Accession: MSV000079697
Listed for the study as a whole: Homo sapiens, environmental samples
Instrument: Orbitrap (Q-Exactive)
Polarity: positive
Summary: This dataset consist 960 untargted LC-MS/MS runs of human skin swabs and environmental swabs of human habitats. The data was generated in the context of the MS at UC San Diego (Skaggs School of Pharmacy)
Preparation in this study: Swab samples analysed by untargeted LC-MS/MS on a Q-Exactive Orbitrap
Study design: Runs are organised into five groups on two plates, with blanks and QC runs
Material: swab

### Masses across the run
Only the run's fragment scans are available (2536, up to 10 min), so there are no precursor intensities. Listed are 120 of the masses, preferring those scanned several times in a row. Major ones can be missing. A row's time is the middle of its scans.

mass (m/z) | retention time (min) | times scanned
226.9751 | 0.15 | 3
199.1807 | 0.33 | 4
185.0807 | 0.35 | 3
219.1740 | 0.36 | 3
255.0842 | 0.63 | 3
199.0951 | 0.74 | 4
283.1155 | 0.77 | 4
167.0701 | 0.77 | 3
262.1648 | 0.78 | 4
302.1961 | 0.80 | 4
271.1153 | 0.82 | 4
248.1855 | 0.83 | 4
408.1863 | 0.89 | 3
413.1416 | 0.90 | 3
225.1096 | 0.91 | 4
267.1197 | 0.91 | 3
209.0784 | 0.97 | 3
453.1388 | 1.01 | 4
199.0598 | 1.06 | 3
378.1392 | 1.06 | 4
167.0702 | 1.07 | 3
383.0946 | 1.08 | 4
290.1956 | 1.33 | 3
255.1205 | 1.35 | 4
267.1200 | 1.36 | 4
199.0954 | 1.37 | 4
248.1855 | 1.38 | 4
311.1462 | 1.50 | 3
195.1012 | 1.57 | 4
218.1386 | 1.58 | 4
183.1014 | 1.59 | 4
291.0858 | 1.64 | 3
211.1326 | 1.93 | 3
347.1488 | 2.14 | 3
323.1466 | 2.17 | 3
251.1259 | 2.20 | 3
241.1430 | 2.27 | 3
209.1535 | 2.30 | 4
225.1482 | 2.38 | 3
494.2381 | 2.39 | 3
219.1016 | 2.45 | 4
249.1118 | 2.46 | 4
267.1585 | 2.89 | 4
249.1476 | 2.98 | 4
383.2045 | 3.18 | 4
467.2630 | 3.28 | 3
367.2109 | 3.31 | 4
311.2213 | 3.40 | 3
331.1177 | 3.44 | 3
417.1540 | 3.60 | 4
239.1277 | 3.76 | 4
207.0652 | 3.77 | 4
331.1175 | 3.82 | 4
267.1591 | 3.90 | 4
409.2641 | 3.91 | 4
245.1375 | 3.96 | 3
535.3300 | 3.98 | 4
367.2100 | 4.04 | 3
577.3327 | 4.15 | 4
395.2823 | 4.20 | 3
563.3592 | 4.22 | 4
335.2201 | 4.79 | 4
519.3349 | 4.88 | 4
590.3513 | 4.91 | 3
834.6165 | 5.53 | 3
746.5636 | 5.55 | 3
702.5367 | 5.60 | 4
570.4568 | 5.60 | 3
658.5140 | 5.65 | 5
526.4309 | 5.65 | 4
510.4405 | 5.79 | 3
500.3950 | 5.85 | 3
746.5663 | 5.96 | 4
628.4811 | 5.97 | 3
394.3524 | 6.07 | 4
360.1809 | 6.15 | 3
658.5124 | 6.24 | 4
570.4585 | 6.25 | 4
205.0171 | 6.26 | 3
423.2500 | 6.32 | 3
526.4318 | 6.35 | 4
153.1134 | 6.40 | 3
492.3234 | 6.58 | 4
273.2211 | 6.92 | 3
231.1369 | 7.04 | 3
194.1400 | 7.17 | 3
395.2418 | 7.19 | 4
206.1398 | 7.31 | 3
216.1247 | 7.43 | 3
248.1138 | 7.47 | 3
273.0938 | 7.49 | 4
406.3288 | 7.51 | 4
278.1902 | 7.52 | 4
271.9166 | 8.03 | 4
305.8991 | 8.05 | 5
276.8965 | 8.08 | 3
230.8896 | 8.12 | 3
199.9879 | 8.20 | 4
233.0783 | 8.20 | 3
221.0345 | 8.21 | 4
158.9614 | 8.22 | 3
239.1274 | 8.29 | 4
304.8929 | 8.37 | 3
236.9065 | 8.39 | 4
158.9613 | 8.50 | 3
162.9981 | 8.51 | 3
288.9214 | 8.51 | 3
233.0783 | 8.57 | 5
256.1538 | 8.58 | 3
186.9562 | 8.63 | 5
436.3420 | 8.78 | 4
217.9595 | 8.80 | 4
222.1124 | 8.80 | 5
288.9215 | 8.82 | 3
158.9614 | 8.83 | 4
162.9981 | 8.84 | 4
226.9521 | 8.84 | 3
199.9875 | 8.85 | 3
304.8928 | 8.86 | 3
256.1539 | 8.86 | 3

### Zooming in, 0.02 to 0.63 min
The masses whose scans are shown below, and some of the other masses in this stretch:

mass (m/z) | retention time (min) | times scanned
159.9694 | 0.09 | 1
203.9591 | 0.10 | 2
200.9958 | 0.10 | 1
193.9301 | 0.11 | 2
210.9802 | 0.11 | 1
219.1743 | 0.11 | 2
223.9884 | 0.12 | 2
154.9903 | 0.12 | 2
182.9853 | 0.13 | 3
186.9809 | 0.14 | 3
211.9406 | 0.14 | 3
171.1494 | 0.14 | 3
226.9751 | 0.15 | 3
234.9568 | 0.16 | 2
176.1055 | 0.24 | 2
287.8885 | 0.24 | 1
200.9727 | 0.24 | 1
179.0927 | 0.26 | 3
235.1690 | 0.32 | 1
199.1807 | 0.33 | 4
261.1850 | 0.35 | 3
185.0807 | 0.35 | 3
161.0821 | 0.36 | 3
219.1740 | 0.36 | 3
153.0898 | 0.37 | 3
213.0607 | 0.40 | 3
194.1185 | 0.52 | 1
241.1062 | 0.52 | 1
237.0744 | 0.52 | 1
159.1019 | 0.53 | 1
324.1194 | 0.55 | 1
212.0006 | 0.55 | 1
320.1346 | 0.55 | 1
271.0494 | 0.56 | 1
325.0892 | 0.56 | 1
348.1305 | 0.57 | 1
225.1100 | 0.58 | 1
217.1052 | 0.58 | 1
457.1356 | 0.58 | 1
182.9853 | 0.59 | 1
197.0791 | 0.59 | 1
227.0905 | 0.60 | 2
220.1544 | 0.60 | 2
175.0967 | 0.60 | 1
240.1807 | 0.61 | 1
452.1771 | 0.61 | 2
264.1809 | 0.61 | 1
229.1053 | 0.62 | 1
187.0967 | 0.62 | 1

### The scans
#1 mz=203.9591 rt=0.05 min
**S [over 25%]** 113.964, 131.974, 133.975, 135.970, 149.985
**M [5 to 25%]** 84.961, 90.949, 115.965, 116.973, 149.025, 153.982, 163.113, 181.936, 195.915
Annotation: Reads as inorganic or metal-containing ion.

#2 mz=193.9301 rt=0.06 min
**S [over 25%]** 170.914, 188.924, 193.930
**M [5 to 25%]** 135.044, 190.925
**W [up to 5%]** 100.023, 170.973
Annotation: Reads as inorganic or metal-containing ion.

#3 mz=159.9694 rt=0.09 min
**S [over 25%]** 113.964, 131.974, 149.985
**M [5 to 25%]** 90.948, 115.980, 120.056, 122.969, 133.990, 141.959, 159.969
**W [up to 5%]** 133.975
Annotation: Reads as inorganic or metal-containing ion.

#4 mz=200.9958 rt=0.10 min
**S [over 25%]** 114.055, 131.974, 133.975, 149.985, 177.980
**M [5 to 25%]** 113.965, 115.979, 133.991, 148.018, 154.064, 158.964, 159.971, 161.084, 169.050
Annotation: Reads as inorganic or metal-containing ion.

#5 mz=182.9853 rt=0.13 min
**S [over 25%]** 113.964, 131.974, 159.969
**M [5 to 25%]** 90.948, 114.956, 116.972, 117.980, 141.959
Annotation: Reads as inorganic or metal-containing ion.

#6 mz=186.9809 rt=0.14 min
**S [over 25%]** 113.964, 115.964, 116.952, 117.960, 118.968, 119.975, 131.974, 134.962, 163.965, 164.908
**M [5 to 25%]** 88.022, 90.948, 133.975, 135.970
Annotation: Reads as inorganic or metal-containing ion.

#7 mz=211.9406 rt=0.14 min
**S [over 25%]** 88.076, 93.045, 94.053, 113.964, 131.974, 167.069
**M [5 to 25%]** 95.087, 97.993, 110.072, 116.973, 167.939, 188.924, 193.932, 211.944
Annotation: Mass differences fit HPO3 to 131.974, H3PO4 to 113.964. No formula scored well. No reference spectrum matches.

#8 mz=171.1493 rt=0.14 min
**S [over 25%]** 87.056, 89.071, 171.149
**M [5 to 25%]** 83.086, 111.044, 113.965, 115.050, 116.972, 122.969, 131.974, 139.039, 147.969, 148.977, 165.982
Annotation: Likely formula C9H18N2O ([M+H]+, ion C9H19N2O+).
Assigned peaks:
- 171.149 = precursor
- 89.071 = C3H9N2O+ (loss of C6H10)
- 87.056 = C3H7N2O+ (loss of C6H12)
- 83.086 = C6H11+ (loss of C3H8N2O)

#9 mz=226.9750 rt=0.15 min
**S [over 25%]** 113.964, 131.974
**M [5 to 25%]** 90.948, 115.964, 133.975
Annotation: Reads as inorganic or metal-containing ion.

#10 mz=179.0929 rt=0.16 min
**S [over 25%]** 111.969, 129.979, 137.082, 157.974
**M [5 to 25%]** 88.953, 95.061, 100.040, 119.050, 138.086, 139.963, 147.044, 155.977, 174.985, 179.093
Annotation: Ion formula probably C8H11N4O+. A better scan would help confirm this. Some main peaks are unassigned, so the spectrum may be mixed.

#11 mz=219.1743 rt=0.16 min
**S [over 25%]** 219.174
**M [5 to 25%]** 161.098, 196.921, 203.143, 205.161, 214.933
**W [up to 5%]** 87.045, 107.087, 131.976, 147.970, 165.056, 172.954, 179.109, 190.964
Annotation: Ion formula C15H23O+; adduct and structure open. A better scan would help confirm this.

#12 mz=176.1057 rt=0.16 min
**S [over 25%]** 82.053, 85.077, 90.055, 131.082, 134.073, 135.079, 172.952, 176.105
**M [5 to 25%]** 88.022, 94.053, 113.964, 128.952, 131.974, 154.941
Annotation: No formula scored well. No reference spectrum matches.

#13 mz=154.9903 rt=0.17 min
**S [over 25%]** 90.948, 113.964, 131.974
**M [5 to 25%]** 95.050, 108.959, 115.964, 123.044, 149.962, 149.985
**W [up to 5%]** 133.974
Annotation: Reads as inorganic or metal-containing ion.

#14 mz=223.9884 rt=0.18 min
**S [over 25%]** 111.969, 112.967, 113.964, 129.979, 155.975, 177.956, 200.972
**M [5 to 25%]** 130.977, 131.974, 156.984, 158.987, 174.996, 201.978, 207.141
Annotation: Reads as inorganic or metal-containing ion.

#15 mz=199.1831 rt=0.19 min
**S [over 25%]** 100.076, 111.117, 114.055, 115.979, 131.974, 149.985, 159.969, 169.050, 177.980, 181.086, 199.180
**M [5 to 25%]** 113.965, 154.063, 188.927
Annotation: No formula scored well. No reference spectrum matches.

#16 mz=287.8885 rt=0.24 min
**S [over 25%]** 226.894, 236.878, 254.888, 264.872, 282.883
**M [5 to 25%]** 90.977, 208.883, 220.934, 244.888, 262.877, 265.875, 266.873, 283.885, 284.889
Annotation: Reads as inorganic or metal-containing ion.

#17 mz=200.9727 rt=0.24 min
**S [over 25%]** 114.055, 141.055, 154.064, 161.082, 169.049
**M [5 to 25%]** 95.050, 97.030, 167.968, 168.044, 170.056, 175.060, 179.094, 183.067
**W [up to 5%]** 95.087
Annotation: Reads as inorganic or metal-containing ion. A better scan would help confirm this.

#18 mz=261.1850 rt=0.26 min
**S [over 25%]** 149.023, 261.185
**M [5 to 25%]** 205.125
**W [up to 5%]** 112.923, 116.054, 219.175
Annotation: Ion formula probably C17H25O2+. A better scan would help confirm this.

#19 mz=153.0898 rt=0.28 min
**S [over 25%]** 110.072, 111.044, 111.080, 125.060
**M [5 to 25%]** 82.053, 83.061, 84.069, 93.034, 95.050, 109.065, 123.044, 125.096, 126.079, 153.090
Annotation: Mass differences fit C2H4 to 125.060, C2H2O to 111.080. Small ions: 125.060 C7H9O2+, 123.044 C7H7O2+, 111.044 C6H7O2+, 110.072 C5H8N3+, 109.065 C7H9O+, 95.050 C6H7O+, 93.034 C6H5O+, 83.061 C4H7N2+. No formula scored well. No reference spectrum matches.

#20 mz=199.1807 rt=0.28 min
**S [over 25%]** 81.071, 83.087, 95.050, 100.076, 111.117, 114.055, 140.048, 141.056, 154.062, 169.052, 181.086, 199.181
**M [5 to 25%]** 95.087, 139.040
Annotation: Small ions: 111.117 C8H15+, 100.076 C5H10NO+. No formula scored well. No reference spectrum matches.

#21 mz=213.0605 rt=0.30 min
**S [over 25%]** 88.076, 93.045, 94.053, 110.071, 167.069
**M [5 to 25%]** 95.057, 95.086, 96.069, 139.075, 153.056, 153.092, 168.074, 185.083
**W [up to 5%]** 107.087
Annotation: Small ions: 110.071 C5H8N3+. No formula scored well. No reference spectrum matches.

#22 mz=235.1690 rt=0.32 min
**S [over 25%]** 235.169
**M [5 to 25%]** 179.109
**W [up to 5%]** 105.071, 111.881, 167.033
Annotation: Likely formula C15H22O2 ([M+H]+, ion C15H23O2+).

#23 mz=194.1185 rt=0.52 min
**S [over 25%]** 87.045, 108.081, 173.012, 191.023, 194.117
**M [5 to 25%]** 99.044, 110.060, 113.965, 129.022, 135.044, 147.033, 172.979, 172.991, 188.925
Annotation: Mass differences fit C3H9N to 135.044. Small ions: 110.060 C6H8NO+, 108.081 C7H10N+, 99.044 C5H7O2+, 87.045 C4H7O2+. No formula scored well. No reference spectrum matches.

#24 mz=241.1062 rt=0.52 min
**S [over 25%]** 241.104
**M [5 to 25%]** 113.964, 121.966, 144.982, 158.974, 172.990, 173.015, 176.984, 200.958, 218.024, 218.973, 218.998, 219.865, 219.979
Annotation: No formula scored well. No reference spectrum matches.

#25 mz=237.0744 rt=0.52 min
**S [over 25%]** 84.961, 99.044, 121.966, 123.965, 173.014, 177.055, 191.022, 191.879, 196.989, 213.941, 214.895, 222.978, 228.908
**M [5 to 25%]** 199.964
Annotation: Mass differences fit C2H4O2 to 177.055. Small ions: 99.044 C5H7O2+. No formula scored well. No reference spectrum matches.

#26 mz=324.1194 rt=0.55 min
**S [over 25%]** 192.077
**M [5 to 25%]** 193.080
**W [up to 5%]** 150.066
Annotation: Mass differences fit C5H8O4 to 192.077. Tentative formulas, best first: C14H18N3O6+ 0.09. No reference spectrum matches.

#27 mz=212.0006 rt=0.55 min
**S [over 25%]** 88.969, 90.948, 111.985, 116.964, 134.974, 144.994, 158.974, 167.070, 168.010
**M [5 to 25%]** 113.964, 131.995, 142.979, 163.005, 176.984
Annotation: Likely iron adduct ion: FeC7H10NO3+.

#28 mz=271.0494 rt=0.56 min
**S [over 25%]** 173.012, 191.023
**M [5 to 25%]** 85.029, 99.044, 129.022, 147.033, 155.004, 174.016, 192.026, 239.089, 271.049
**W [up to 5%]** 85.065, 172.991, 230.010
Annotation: Small ions: 99.044 C5H7O2+, 85.029 C4H5O2+. Tentative formulas, best first: C8H17O6P2+ 0.28. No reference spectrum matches.

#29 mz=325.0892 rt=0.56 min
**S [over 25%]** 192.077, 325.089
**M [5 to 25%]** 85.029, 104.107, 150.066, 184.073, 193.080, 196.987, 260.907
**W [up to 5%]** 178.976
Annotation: Ion formula probably C13H18NaO8+.
Assigned peaks:
- 325.089 = precursor
- 85.029 = C4H5O2+

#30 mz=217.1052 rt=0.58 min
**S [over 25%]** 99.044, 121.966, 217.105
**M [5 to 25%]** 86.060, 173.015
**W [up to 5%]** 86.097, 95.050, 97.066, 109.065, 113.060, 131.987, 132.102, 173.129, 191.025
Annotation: Small ions: 86.097 C5H12N+, 86.060 C4H8NO+. No formula scored well. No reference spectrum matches.

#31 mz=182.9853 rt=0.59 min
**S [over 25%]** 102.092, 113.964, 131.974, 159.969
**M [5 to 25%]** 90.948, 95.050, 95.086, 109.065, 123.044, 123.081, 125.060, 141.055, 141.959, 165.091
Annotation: Likely iron adduct ion: FeC5H7N2O2+.

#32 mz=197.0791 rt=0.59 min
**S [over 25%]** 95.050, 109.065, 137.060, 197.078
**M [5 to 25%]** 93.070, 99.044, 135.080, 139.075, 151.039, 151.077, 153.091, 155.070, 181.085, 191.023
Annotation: Likely formula C8H14O4 ([M+Na]+, ion C8H14NaO4+). Another ion of the same compound would help confirm this.
Assigned peaks:
- 197.078 = precursor
- 155.070 = C8H11O3+
- 139.075 = C8H11O2+
- 137.060 = C8H9O2+
- 109.065 = C7H9O+
- 99.044 = C5H7O2+ (loss of C3H7NaO2)
- 95.050 = C6H7O+
- 93.070 = C7H9+

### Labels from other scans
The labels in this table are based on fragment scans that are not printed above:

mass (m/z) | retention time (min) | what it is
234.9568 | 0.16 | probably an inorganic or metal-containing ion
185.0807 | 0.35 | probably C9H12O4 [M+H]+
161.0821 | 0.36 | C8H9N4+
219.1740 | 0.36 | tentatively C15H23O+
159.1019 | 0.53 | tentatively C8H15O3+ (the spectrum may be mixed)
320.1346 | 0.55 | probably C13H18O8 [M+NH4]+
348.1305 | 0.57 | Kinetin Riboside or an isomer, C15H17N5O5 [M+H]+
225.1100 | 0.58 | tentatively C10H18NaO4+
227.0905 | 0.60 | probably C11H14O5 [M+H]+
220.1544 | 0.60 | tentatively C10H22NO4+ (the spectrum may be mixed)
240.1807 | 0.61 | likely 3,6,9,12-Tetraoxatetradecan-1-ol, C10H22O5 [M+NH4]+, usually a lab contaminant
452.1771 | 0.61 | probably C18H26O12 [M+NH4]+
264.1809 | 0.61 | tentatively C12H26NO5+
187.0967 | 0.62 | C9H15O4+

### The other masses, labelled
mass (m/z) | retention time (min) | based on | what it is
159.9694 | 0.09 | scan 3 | probably an inorganic or metal-containing ion
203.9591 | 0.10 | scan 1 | probably an inorganic or metal-containing ion
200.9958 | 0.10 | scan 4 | probably an inorganic or metal-containing ion
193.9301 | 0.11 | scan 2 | probably an inorganic or metal-containing ion
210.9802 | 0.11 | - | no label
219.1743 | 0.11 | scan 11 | probably C15H23O+
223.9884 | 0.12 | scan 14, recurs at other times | probably an inorganic or metal-containing ion (perhaps background, or a peak's tail)
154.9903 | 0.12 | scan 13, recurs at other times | probably an inorganic or metal-containing ion (perhaps background, or a peak's tail)
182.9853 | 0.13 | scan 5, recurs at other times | probably an inorganic or metal-containing ion (perhaps background, or a peak's tail)
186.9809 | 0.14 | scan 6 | probably an inorganic or metal-containing ion
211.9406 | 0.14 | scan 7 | no label
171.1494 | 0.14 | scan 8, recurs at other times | probably C9H18N2O [M+H]+ (perhaps background, or a peak's tail)
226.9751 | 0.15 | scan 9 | probably an inorganic or metal-containing ion
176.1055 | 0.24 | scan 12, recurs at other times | no label (perhaps background, or a peak's tail)
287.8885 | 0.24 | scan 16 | probably an inorganic or metal-containing ion
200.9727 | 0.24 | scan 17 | probably an inorganic or metal-containing ion
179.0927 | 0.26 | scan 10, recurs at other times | tentatively C8H11N4O+ (the spectrum may be mixed) (perhaps background, or a peak's tail)
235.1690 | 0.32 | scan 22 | probably C15H22O2 [M+H]+
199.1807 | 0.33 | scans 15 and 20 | no label
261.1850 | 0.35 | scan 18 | tentatively C17H25O2+
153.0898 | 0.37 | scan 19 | no label
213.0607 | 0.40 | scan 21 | no label
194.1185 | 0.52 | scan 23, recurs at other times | no label (perhaps background, or a peak's tail)
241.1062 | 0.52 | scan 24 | no label
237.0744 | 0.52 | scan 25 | no label
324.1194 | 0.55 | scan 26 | no label
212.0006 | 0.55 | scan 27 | probably an iron adduct ion
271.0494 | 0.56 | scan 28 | no label
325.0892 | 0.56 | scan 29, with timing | probably [M+Na]+ of the molecule that gives 320.1346 (C13H18O8)
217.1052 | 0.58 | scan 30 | no label
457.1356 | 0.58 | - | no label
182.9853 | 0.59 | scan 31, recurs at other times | probably an iron adduct ion (perhaps background, or a peak's tail)
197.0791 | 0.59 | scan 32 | probably C8H14O4 [M+Na]+
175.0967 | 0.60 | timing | probably [M+H]+ of the molecule that gives 197.0791 (C8H14O4)
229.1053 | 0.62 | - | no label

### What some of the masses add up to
- At 0.55 min, 2 masses probably come from one molecule, C13H18O8: 320.1346 [M+NH4]+ and 325.0892 [M+Na]+.
- At 0.59 min, 2 masses probably come from one molecule, C8H14O4: 197.0791 [M+Na]+ and 175.0967 [M+H]+.